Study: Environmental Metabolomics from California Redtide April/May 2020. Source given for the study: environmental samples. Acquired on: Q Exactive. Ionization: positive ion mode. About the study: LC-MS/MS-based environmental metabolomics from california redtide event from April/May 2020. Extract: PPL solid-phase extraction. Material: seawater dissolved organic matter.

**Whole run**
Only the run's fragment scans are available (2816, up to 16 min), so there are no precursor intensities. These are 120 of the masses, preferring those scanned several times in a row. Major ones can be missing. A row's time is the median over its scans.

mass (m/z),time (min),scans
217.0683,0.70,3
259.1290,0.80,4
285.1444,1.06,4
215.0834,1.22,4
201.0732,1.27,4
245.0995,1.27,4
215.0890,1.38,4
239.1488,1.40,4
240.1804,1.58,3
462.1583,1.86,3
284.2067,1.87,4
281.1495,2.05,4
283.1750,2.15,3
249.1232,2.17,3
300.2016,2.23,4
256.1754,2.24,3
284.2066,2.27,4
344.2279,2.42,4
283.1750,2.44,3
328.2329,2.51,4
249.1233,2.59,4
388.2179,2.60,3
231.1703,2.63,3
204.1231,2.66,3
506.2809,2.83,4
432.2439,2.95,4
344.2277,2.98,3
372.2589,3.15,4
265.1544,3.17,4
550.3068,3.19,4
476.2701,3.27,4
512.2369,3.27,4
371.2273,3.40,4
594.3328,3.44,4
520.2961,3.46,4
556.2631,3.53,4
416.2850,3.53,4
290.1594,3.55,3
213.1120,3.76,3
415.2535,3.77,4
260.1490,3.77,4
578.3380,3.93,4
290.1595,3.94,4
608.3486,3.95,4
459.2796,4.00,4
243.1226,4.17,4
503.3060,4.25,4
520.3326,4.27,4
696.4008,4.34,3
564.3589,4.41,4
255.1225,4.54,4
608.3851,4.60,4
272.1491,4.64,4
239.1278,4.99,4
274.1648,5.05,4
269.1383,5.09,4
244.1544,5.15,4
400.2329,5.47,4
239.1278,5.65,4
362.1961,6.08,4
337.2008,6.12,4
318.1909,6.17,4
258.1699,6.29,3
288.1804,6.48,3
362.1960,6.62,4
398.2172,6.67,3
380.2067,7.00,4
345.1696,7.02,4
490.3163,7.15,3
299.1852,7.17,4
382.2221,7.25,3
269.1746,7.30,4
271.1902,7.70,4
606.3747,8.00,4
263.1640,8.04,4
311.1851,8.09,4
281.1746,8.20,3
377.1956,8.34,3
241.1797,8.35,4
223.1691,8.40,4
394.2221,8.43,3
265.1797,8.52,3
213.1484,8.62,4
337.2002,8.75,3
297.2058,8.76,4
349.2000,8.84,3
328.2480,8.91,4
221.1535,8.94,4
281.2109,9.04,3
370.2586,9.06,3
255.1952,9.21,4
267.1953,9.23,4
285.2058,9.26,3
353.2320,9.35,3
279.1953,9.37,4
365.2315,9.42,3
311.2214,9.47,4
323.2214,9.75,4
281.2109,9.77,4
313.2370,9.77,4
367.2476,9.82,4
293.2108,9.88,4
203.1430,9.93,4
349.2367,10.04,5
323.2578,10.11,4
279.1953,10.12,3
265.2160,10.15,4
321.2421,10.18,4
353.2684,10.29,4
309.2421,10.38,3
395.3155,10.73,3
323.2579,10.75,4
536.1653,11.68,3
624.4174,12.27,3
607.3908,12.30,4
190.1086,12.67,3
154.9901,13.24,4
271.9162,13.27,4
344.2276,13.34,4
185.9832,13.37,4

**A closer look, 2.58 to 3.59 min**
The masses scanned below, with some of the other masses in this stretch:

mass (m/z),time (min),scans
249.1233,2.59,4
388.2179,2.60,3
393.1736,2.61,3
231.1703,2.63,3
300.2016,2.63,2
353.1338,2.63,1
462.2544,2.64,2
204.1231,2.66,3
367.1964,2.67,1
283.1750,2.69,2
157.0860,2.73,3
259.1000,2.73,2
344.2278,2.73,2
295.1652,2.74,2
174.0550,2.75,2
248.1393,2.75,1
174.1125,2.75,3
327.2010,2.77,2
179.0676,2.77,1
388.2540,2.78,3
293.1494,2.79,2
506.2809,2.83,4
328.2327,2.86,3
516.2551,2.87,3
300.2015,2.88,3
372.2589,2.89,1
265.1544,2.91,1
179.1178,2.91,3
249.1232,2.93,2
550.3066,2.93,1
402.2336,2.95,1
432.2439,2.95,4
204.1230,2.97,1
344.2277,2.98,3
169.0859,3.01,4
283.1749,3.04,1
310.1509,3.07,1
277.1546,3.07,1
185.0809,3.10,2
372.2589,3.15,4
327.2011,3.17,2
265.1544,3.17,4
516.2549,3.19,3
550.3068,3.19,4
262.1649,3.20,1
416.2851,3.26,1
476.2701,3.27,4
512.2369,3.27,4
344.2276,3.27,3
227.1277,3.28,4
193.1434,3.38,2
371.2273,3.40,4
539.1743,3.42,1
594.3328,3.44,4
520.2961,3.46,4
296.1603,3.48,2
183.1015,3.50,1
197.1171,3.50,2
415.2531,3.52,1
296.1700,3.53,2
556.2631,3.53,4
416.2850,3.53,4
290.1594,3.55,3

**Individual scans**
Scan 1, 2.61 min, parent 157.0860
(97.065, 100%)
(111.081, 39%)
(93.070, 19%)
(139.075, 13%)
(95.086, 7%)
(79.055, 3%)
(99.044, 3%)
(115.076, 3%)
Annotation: Likely formula C8H12O3 ([M+H]+, ion C8H13O3+). Class: Lactones.
Possible structures for C8H12O3 [M+H]+ (probability): 4-(3-oxobutyl)oxolan-2-one, CC(=O)CCC1COC(=O)C1, p=14%; 5-(3-oxobutyl)oxolan-2-one, CC(=O)CCC1CCC(=O)O1, p=7%; 5,5-dimethyl-3,3a,6,6a-tetrahydrofuro[3,2-b]furan-2-one, CC1(C)CC2OC(=O)CC2O1, p=6%; not listed, p=73%
Peak assignments: m/z 93.070 C7H9+; m/z 95.086 C7H11+; m/z 97.065 C6H9O+; m/z 111.081 C7H11O+; m/z 139.075 C8H11O2+

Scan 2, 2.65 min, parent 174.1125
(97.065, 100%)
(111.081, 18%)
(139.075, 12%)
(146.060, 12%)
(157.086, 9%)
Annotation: Elutes with scan 1, and the two masses fit one molecule, C8H12O3, as [M+H]+ there and [M+NH4]+ here. So this ion is probably C8H16NO3+.
Peak assignments: m/z 97.065 C6H9O+; m/z 111.081 C7H11O+; m/z 139.075 C8H11O2+; m/z 157.086 C8H13O3+

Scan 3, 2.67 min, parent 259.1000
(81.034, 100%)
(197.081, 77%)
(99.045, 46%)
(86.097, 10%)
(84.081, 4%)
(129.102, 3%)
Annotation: Fragments with one fitting formula: 99.045 C5H7O2+, 81.034 C5H5O+. No formula scored well. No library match.

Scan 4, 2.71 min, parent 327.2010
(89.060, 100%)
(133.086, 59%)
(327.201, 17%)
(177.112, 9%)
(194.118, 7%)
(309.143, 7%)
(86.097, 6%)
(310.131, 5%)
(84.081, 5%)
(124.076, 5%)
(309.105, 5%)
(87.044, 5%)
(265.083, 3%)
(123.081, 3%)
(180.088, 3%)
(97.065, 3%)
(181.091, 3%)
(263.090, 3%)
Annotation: Tentatively heptaethylene glycol, OCCOCCOCCOCCOCCOCCOCCO or a related isomer (C14H30O8, [M+H]+).
Possible structures for C14H30O8 [M+H]+ (probability): heptaethylene glycol, OCCOCCOCCOCCOCCOCCOCCO, p=13%; not listed, p=87%
Peak assignments: m/z 87.044 C4H7O2+; m/z 89.060 C4H9O2+; m/z 177.112 C8H17O4+; m/z 327.201 C14H31O8+ precursor

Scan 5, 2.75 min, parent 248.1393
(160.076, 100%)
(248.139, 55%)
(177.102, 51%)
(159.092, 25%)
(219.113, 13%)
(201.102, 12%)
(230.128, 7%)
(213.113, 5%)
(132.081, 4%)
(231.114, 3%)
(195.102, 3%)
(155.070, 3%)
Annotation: Tentatively 3-amino-N-[2-(5-hydroxy-1H-indol-3-yl)ethyl]propanamide, NCCC(=O)NCCc1c[nH]c2ccc(O)cc12 (C13H17N3O2, [M+H]+). Class: Indoles and derivatives.
Possible structures for C13H17N3O2 [M+H]+ (probability): 3-amino-N-[2-(5-hydroxy-1H-indol-3-yl)ethyl]propanamide, NCCC(=O)NCCc1c[nH]c2ccc(O)cc12, p=68%; not listed, p=32%
Peak assignments: m/z 159.092 C10H11N2+; m/z 160.076 C10H10NO+; m/z 177.102 C10H13N2O+; m/z 201.102 C12H13N2O+; m/z 219.113 C12H15N2O2+; m/z 230.128 C13H16N3O+; m/z 248.139 C13H18N3O2+ precursor

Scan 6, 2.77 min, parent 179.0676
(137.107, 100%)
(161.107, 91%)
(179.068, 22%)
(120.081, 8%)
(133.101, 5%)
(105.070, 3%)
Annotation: Comes out with scan 1, and together they fit one molecule, C8H12O3, as [M+H]+ there and [M+Na]+ here. The ion is then C8H12NaO3+.

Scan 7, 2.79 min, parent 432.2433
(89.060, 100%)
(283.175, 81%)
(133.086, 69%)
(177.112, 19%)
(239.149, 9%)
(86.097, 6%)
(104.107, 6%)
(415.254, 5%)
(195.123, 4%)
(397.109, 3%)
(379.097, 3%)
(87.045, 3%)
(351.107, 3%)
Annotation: Best ion formula, uncertain: C17H38NO11+.
Possible structures for C17H34O11 [M+NH4]+ (probability): OCCOCCOCCOCCOCCOCCOC1OCC(O)C(O)C1O (in silico), p=9%; O=C(O)OCCOCCOCCOCCOCCOCCOCCOCCO, p=8%; OCCOCCOCCOCCOCCOCCOC1OC(CO)C(O)C1O (in silico), p=4%; not listed, p=79%
Peak assignments: m/z 89.060 C4H9O2+; m/z 177.112 C8H17O4+; m/z 239.149 C10H23O6+; m/z 283.175 C12H27O7+

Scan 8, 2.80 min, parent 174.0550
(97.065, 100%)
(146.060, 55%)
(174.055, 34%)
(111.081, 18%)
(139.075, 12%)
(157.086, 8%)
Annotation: The ion is C10H8NO2+. Some main peaks are unassigned, so the spectrum may be mixed.

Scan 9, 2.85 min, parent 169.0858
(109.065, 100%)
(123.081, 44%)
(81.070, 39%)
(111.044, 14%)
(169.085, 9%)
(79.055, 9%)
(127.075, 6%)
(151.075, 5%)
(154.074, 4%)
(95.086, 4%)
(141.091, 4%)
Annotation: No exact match. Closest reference: 3-hydroxy-4,6-nonadienoic acid, CCC=CC=CC(O)CC(=O)O ([M+H-H2O]+ 153.0910), shifted by +15.9949 (+O). Ion formula C9H13O3+. Treat the relationship as a lead only.
Peak assignments: m/z 79.055 C6H7+; m/z 81.070 C6H9+; m/z 109.065 C7H9O+; m/z 111.044 C6H7O2+; m/z 127.075 C7H11O2+; m/z 151.075 C9H11O2+; m/z 169.085 C9H13O3+ precursor

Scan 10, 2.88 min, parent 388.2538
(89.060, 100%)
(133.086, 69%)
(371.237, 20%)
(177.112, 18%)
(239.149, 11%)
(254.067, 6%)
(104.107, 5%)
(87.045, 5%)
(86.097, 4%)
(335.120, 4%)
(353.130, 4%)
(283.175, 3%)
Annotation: Octaethylene glycol, OCCOCCOCCOCCOCCOCCOCCOCCO or a close isomer (C16H34O9, [M+NH4]+). Class: Organooxygen compounds.
Possible structures for C16H34O9 [M+NH4]+ (probability): Octaethylene glycol, OCCOCCOCCOCCOCCOCCOCCOCCO, p=45%; not listed, p=55%
Peak assignments: m/z 87.045 C4H7O2+; m/z 89.060 C4H9O2+; m/z 177.112 C8H17O4+; m/z 239.149 C10H23O6+

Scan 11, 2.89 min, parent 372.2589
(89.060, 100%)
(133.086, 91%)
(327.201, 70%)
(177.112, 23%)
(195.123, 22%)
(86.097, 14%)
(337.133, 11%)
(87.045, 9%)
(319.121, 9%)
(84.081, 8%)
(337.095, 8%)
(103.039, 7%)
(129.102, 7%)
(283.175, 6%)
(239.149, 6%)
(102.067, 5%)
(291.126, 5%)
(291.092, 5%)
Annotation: Likely formula C16H34O8 ([M+NH4]+, ion C16H38NO8+). Class: Organooxygen compounds.
Possible structures for C16H34O8 [M+NH4]+ (probability): CCOCCOCCOCCOCCOCCOCCOCCO, p=20%; not listed, p=80%
Peak assignments: m/z 87.045 C4H7O2+; m/z 89.060 C4H9O2+; m/z 103.039 C4H7O3+; m/z 177.112 C8H17O4+; m/z 195.123 C8H19O5+; m/z 239.149 C10H23O6+; m/z 283.175 C12H27O7+; m/z 327.201 C14H31O8+

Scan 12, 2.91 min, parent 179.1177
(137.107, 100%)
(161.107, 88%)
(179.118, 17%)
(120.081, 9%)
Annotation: The ion is C10H15N2O+. Class: Benzene and substituted derivatives.
Peak assignments: m/z 120.081 C8H10N+; m/z 161.107 C10H13N2+; m/z 179.118 C10H15N2O+ precursor

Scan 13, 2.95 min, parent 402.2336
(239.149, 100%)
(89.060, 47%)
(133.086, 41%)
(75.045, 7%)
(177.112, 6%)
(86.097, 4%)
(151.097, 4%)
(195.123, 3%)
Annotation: Likely formula C16H32O10 ([M+NH4]+, ion C16H36NO10+). Class: Organooxygen compounds.
Peak assignments: m/z 75.045 C3H7O2+; m/z 89.060 C4H9O2+; m/z 177.112 C8H17O4+; m/z 239.149 C10H23O6+

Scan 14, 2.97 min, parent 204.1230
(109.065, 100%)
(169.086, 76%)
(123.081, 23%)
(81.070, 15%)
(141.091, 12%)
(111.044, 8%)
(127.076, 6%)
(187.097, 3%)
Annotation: The ion is C9H18NO4+. Class: Lactones.
Peak assignments: m/z 81.070 C6H9+; m/z 109.065 C7H9O+; m/z 111.044 C6H7O2+; m/z 127.076 C7H11O2+; m/z 141.091 C8H13O2+; m/z 169.086 C9H13O3+

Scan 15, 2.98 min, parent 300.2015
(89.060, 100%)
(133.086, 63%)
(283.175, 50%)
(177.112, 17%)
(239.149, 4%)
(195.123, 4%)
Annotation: Hexaethylene glycol, OCCOCCOCCOCCOCCOCCO; C12H26O7, [M+NH4]+. No standard was run. Class: Organooxygen compounds.
Possible structures for C12H26O7 [M+NH4]+ (probability): Hexaethylene glycol, OCCOCCOCCOCCOCCOCCO, p=95%; not listed, p=5%
Peak assignments: m/z 89.060 C4H9O2+ (piece *CCOCCO); m/z 283.175 C12H27O7+

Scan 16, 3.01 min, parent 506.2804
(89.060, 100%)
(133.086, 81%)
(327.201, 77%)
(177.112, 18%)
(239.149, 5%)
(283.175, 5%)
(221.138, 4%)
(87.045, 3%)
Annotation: Likely formula C20H40O13 ([M+NH4]+, ion C20H44NO13+). Class: Organooxygen compounds.
Possible structures for C20H40O13 [M+NH4]+ (probability): OCCOCCOCCOCCOCCOCCOCCOC1OC(CO)C(O)C(O)C1O (in silico), p=20%; not listed, p=80%
Peak assignments: m/z 89.060 C4H9O2+; m/z 177.112 C8H17O4+; m/z 239.149 C10H23O6+; m/z 283.175 C12H27O7+; m/z 327.201 C14H31O8+

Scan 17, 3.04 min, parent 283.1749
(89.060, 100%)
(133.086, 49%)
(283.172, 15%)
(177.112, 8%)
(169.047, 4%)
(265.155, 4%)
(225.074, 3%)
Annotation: Tentative: Hexaethylene glycol (C12H26O7, [M+H]+), OCCOCCOCCOCCOCCOCCO, or a close isomer. Compound class: Organic oxygen compounds > Organooxygen compounds.
Peak assignments: m/z 89.060 C4H9O2+; m/z 177.112 C8H17O4+

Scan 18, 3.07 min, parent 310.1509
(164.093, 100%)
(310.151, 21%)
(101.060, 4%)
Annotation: The ion is C13H20N5O4+.
Peak assignments: m/z 164.093 C7H10N5+; m/z 310.151 C13H20N5O4+ precursor

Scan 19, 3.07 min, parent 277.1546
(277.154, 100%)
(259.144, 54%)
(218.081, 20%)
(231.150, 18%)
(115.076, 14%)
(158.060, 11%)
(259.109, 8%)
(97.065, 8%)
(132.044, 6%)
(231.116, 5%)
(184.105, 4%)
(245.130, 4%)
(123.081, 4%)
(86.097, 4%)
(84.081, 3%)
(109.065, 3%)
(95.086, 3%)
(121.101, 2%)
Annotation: The ion is C15H21N2O3+.
Peak assignments: m/z 84.081 C5H10N+; m/z 86.097 C5H12N+; m/z 95.086 C7H11+; m/z 97.065 C6H9O+; m/z 109.065 C7H9O+; m/z 115.076 C6H11O2+; m/z 132.044 C8H6NO+; m/z 158.060 C10H8NO+; m/z 218.081 C12H12NO3+; m/z 231.150 C14H19N2O+; m/z 245.130 C14H17N2O2+; m/z 259.144 C15H19N2O2+; m/z 277.154 C15H21N2O3+ precursor

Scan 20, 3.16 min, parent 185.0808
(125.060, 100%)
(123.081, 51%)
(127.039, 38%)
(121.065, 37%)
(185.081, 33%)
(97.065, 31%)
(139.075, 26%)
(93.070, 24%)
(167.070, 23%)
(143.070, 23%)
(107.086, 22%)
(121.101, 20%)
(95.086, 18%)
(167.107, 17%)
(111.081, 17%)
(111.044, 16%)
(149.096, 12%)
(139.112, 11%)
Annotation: Likely formula C9H12O4 ([M+H]+, ion C9H13O4+).
Peak assignments: m/z 93.070 C7H9+; m/z 95.086 C7H11+; m/z 97.065 C6H9O+; m/z 107.086 C8H11+; m/z 111.044 C6H7O2+; m/z 111.081 C7H11O+; m/z 121.065 C8H9O+; m/z 125.060 C7H9O2+; m/z 127.039 C6H7O3+; m/z 139.075 C8H11O2+; m/z 143.070 C7H11O3+; m/z 167.070 C9H11O3+; m/z 185.081 C9H13O4+ precursor

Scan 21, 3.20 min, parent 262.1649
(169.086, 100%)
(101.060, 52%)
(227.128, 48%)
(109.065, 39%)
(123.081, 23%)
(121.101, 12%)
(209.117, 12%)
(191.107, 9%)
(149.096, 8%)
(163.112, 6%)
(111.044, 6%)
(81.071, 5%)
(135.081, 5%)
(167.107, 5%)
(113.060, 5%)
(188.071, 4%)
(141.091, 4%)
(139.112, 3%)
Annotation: Likely formula C12H20O5 ([M+NH4]+, ion C12H24NO5+).
Peak assignments: m/z 81.071 C6H9+; m/z 101.060 C5H9O2+; m/z 109.065 C7H9O+; m/z 111.044 C6H7O2+; m/z 113.060 C6H9O2+; m/z 163.112 C11H15O+; m/z 167.107 C10H15O2+; m/z 169.086 C9H13O3+; m/z 191.107 C12H15O2+; m/z 209.117 C12H17O3+; m/z 227.128 C12H19O4+

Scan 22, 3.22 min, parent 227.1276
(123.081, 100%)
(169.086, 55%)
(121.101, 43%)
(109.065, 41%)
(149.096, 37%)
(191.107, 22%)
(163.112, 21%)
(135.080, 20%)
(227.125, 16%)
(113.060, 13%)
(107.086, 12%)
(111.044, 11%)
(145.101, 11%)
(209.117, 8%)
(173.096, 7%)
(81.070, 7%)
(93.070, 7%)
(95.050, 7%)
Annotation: The ion is C12H19O4+.
Peak assignments: m/z 81.070 C6H9+; m/z 93.070 C7H9+; m/z 95.050 C6H7O+; m/z 107.086 C8H11+; m/z 109.065 C7H9O+; m/z 111.044 C6H7O2+; m/z 113.060 C6H9O2+; m/z 145.101 C11H13+; m/z 163.112 C11H15O+; m/z 169.086 C9H13O3+; m/z 173.096 C12H13O+; m/z 191.107 C12H15O2+

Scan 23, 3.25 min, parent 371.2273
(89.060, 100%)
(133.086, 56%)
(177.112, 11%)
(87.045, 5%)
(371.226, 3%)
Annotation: Octaethylene glycol, OCCOCCOCCOCCOCCOCCOCCOCCO; C16H34O9, [M+H]+. No standard was run. Class: Organooxygen compounds.
Possible structures for C16H34O9 [M+H]+ (probability): Octaethylene glycol, OCCOCCOCCOCCOCCOCCOCCOCCO, p=92%; not listed, p=8%
Peak assignments: m/z 87.045 C4H7O2+; m/z 89.060 C4H9O2+ (piece *CCOCCO); m/z 177.112 C8H17O4+ (piece *CCOCCOCCOCCO); m/z 371.226 C16H35O9+ precursor

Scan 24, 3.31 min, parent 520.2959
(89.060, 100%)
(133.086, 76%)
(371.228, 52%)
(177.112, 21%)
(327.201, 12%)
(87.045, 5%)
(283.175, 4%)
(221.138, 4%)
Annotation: Likely formula C21H42O13 ([M+NH4]+, ion C21H46NO13+). Class: Organooxygen compounds.
Possible structures for C21H42O13 [M+NH4]+ (probability): OCCOCCOCCOCCOCCOCCOCCOCCOC1OCC(O)C(O)C1O (in silico), p=10%; OCCOCCOCCOCCOCCOCCOCCOCCOC1OC(CO)C(O)C1O (in silico), p=5%; not listed, p=85%
Peak assignments: m/z 87.045 C4H7O2+; m/z 89.060 C4H9O2+; m/z 177.112 C8H17O4+; m/z 327.201 C14H31O8+; m/z 371.228 C16H35O9+

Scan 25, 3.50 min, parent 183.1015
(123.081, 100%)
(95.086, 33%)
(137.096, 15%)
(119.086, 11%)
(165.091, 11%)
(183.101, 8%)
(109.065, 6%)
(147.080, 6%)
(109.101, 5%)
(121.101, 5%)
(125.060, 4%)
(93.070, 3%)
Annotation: The ion is C10H15O3+.
Peak assignments: m/z 95.086 C7H11+; m/z 109.065 C7H9O+; m/z 109.101 C8H13+; m/z 119.086 C9H11+; m/z 125.060 C7H9O2+; m/z 147.080 C10H11O+; m/z 165.091 C10H13O2+; m/z 183.101 C10H15O3+ precursor

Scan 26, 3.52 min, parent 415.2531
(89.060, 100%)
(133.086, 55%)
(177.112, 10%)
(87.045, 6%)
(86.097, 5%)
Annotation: Nonaethylene glycol, OCCOCCOCCOCCOCCOCCOCCOCCOCCO; C18H38O10, [M+H]+. No standard was run. Class: Organooxygen compounds.
Possible structures for C18H38O10 [M+H]+ (probability): Nonaethylene glycol, OCCOCCOCCOCCOCCOCCOCCOCCOCCO, p=92%; not listed, p=8%
Peak assignments: m/z 87.045 C4H7O2+; m/z 89.060 C4H9O2+ (piece *CCOCCO); m/z 177.112 C8H17O4+ (piece *CCOCCOCCOCCO)

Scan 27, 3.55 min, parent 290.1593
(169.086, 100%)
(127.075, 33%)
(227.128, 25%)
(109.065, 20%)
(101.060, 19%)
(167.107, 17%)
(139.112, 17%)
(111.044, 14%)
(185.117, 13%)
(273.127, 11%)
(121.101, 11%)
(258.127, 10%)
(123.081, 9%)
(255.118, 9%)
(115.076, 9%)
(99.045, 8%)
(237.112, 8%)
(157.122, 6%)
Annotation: Likely formula C13H20O6 ([M+NH4]+, ion C13H24NO6+).
Possible structures for C13H20O6 [M+NH4]+ (probability): 6,8-dioxotridecanedioic acid, O=C(O)CCCCC(=O)CC(=O)CCCCC(=O)O, p=5%; CCC1CC(=O)OC(C)CC(=O)OC(C)CC(=O)O1, p=3%; CC(C)(CC(=O)CC(=O)CC(C)(C)C(=O)O)C(=O)O (in silico), p=3%; not listed, p=89%
Peak assignments: m/z 99.045 C5H7O2+; m/z 101.060 C5H9O2+; m/z 109.065 C7H9O+; m/z 111.044 C6H7O2+; m/z 115.076 C6H11O2+; m/z 127.075 C7H11O2+; m/z 139.112 C9H15O+; m/z 157.122 C9H17O2+; m/z 167.107 C10H15O2+; m/z 169.086 C9H13O3+; m/z 185.117 C10H17O3+; m/z 227.128 C12H19O4+; m/z 237.112 C13H17O4+

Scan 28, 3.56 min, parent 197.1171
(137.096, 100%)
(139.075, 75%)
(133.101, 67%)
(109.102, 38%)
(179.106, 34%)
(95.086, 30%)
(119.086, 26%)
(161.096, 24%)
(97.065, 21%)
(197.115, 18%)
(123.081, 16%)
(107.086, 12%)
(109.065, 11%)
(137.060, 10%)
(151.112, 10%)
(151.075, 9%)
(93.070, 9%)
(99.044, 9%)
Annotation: The ion is C11H17O3+.
Peak assignments: m/z 93.070 C7H9+; m/z 95.086 C7H11+; m/z 97.065 C6H9O+; m/z 99.044 C5H7O2+; m/z 107.086 C8H11+; m/z 109.065 C7H9O+; m/z 109.102 C8H13+; m/z 119.086 C9H11+; m/z 137.060 C8H9O2+; m/z 139.075 C8H11O2+; m/z 151.075 C9H11O2+; m/z 151.112 C10H15O+; m/z 161.096 C11H13O+; m/z 179.106 C11H15O2+

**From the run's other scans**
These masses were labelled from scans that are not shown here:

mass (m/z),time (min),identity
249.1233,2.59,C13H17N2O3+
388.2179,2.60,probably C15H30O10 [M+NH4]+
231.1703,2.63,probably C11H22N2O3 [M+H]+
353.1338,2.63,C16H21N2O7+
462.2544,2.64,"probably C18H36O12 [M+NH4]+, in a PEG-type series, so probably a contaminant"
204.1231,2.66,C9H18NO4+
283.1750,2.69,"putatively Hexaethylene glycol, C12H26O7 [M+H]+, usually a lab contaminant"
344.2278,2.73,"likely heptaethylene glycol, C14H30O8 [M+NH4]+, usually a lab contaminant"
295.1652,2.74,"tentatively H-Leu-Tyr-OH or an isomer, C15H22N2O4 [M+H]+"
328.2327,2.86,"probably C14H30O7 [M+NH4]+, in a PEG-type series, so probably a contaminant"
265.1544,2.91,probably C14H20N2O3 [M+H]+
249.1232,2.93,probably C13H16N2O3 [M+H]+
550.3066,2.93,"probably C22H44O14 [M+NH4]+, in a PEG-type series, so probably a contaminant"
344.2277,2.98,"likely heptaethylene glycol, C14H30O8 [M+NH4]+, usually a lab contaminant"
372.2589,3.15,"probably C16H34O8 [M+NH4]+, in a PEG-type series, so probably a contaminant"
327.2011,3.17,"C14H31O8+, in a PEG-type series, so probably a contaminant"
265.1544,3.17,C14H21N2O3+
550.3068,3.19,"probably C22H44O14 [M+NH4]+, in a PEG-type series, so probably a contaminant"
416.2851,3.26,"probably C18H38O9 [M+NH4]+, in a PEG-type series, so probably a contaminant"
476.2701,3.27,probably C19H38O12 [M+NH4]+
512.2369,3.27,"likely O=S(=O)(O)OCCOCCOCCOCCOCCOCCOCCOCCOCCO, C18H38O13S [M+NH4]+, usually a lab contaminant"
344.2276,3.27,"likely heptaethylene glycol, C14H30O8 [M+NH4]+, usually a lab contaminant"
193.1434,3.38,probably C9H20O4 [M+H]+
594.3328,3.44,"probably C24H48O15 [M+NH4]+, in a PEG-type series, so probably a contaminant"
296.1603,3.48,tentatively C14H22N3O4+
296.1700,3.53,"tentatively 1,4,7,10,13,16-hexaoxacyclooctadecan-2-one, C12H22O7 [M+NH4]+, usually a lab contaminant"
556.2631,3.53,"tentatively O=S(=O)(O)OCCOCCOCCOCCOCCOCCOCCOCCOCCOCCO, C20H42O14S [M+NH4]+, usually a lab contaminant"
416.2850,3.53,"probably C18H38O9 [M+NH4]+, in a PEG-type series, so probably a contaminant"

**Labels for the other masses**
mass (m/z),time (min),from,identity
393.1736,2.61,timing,probably [M+Na]+ of the molecule that gives 388.2179 (C15H30O10)
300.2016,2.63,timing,"probably [M+NH4]+ of the molecule that gives 283.1750 (putatively Hexaethylene glycol), usually a lab contaminant"
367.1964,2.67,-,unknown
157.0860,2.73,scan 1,probably C8H12O3 [M+H]+
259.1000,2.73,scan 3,unknown
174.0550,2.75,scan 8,probably C10H8NO2+ (the spectrum may be mixed)
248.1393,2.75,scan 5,"tentatively 3-amino-N-[2-(5-hydroxy-1H-indol-3-yl)ethyl]propanamide, C13H17N3O2 [M+H]+"
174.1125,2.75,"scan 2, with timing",probably [M+NH4]+ of the molecule that gives 157.0860 (C8H12O3)
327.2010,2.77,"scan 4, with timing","probably [M+H]+ of the molecule that gives 344.2278 (likely heptaethylene glycol), usually a lab contaminant"
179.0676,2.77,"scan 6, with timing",probably [M+Na]+ of the molecule that gives 157.0860 (C8H12O3)
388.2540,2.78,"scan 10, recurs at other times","Octaethylene glycol or an isomer, C16H34O9 [M+NH4]+, usually a lab contaminant (perhaps background, or a peak's tail)"
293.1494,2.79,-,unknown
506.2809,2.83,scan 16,"probably C20H40O13 [M+NH4]+, in a PEG-type series, so probably a contaminant"
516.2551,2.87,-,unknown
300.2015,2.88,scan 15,"Hexaethylene glycol, C12H26O7 [M+NH4]+, usually a lab contaminant"
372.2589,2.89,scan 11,"probably C16H34O8 [M+NH4]+, in a PEG-type series, so probably a contaminant"
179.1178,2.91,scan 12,C10H15N2O+
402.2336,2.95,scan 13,probably C16H32O10 [M+NH4]+
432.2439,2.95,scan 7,tentatively C17H38NO11+
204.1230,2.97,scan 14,C9H18NO4+
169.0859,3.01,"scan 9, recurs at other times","C9H13O3+ (perhaps background, or a peak's tail)"
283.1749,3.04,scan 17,"tentatively Hexaethylene glycol or an isomer, C12H26O7 [M+H]+, usually a lab contaminant"
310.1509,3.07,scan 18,C13H20N5O4+
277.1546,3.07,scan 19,C15H21N2O3+
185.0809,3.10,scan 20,probably C9H12O4 [M+H]+
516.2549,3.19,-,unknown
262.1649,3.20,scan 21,probably C12H20O5 [M+NH4]+
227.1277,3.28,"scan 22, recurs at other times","C12H19O4+ (perhaps background, or a peak's tail)"
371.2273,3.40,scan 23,"Octaethylene glycol, C16H34O9 [M+H]+, usually a lab contaminant"
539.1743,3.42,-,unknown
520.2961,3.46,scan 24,probably C21H42O13 [M+NH4]+
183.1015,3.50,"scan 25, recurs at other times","C10H15O3+ (perhaps background, or a peak's tail)"
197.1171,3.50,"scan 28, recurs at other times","C11H17O3+ (perhaps background, or a peak's tail)"
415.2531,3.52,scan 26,"Nonaethylene glycol, C18H38O10 [M+H]+, usually a lab contaminant"
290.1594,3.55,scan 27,probably C13H20O6 [M+NH4]+

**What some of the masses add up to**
- At 2.60 min, 2 masses probably come from one molecule, C15H30O10: 388.2179 [M+NH4]+ and 393.1736 [M+Na]+.
- At 2.69 min, 2 masses probably come from one molecule, putatively Hexaethylene glycol (C12H26O7), usually a lab contaminant: 283.1750 [M+H]+ and 300.2016 [M+NH4]+.
- At 2.73 min, 3 masses probably come from one molecule, C8H12O3: 157.0860 [M+H]+, 179.0676 [M+Na]+ and 174.1125 [M+NH4]+.
- At 2.73 min, 2 masses probably come from one molecule, likely heptaethylene glycol (C14H30O8), usually a lab contaminant: 344.2278 [M+NH4]+ and 327.2010 [M+H]+.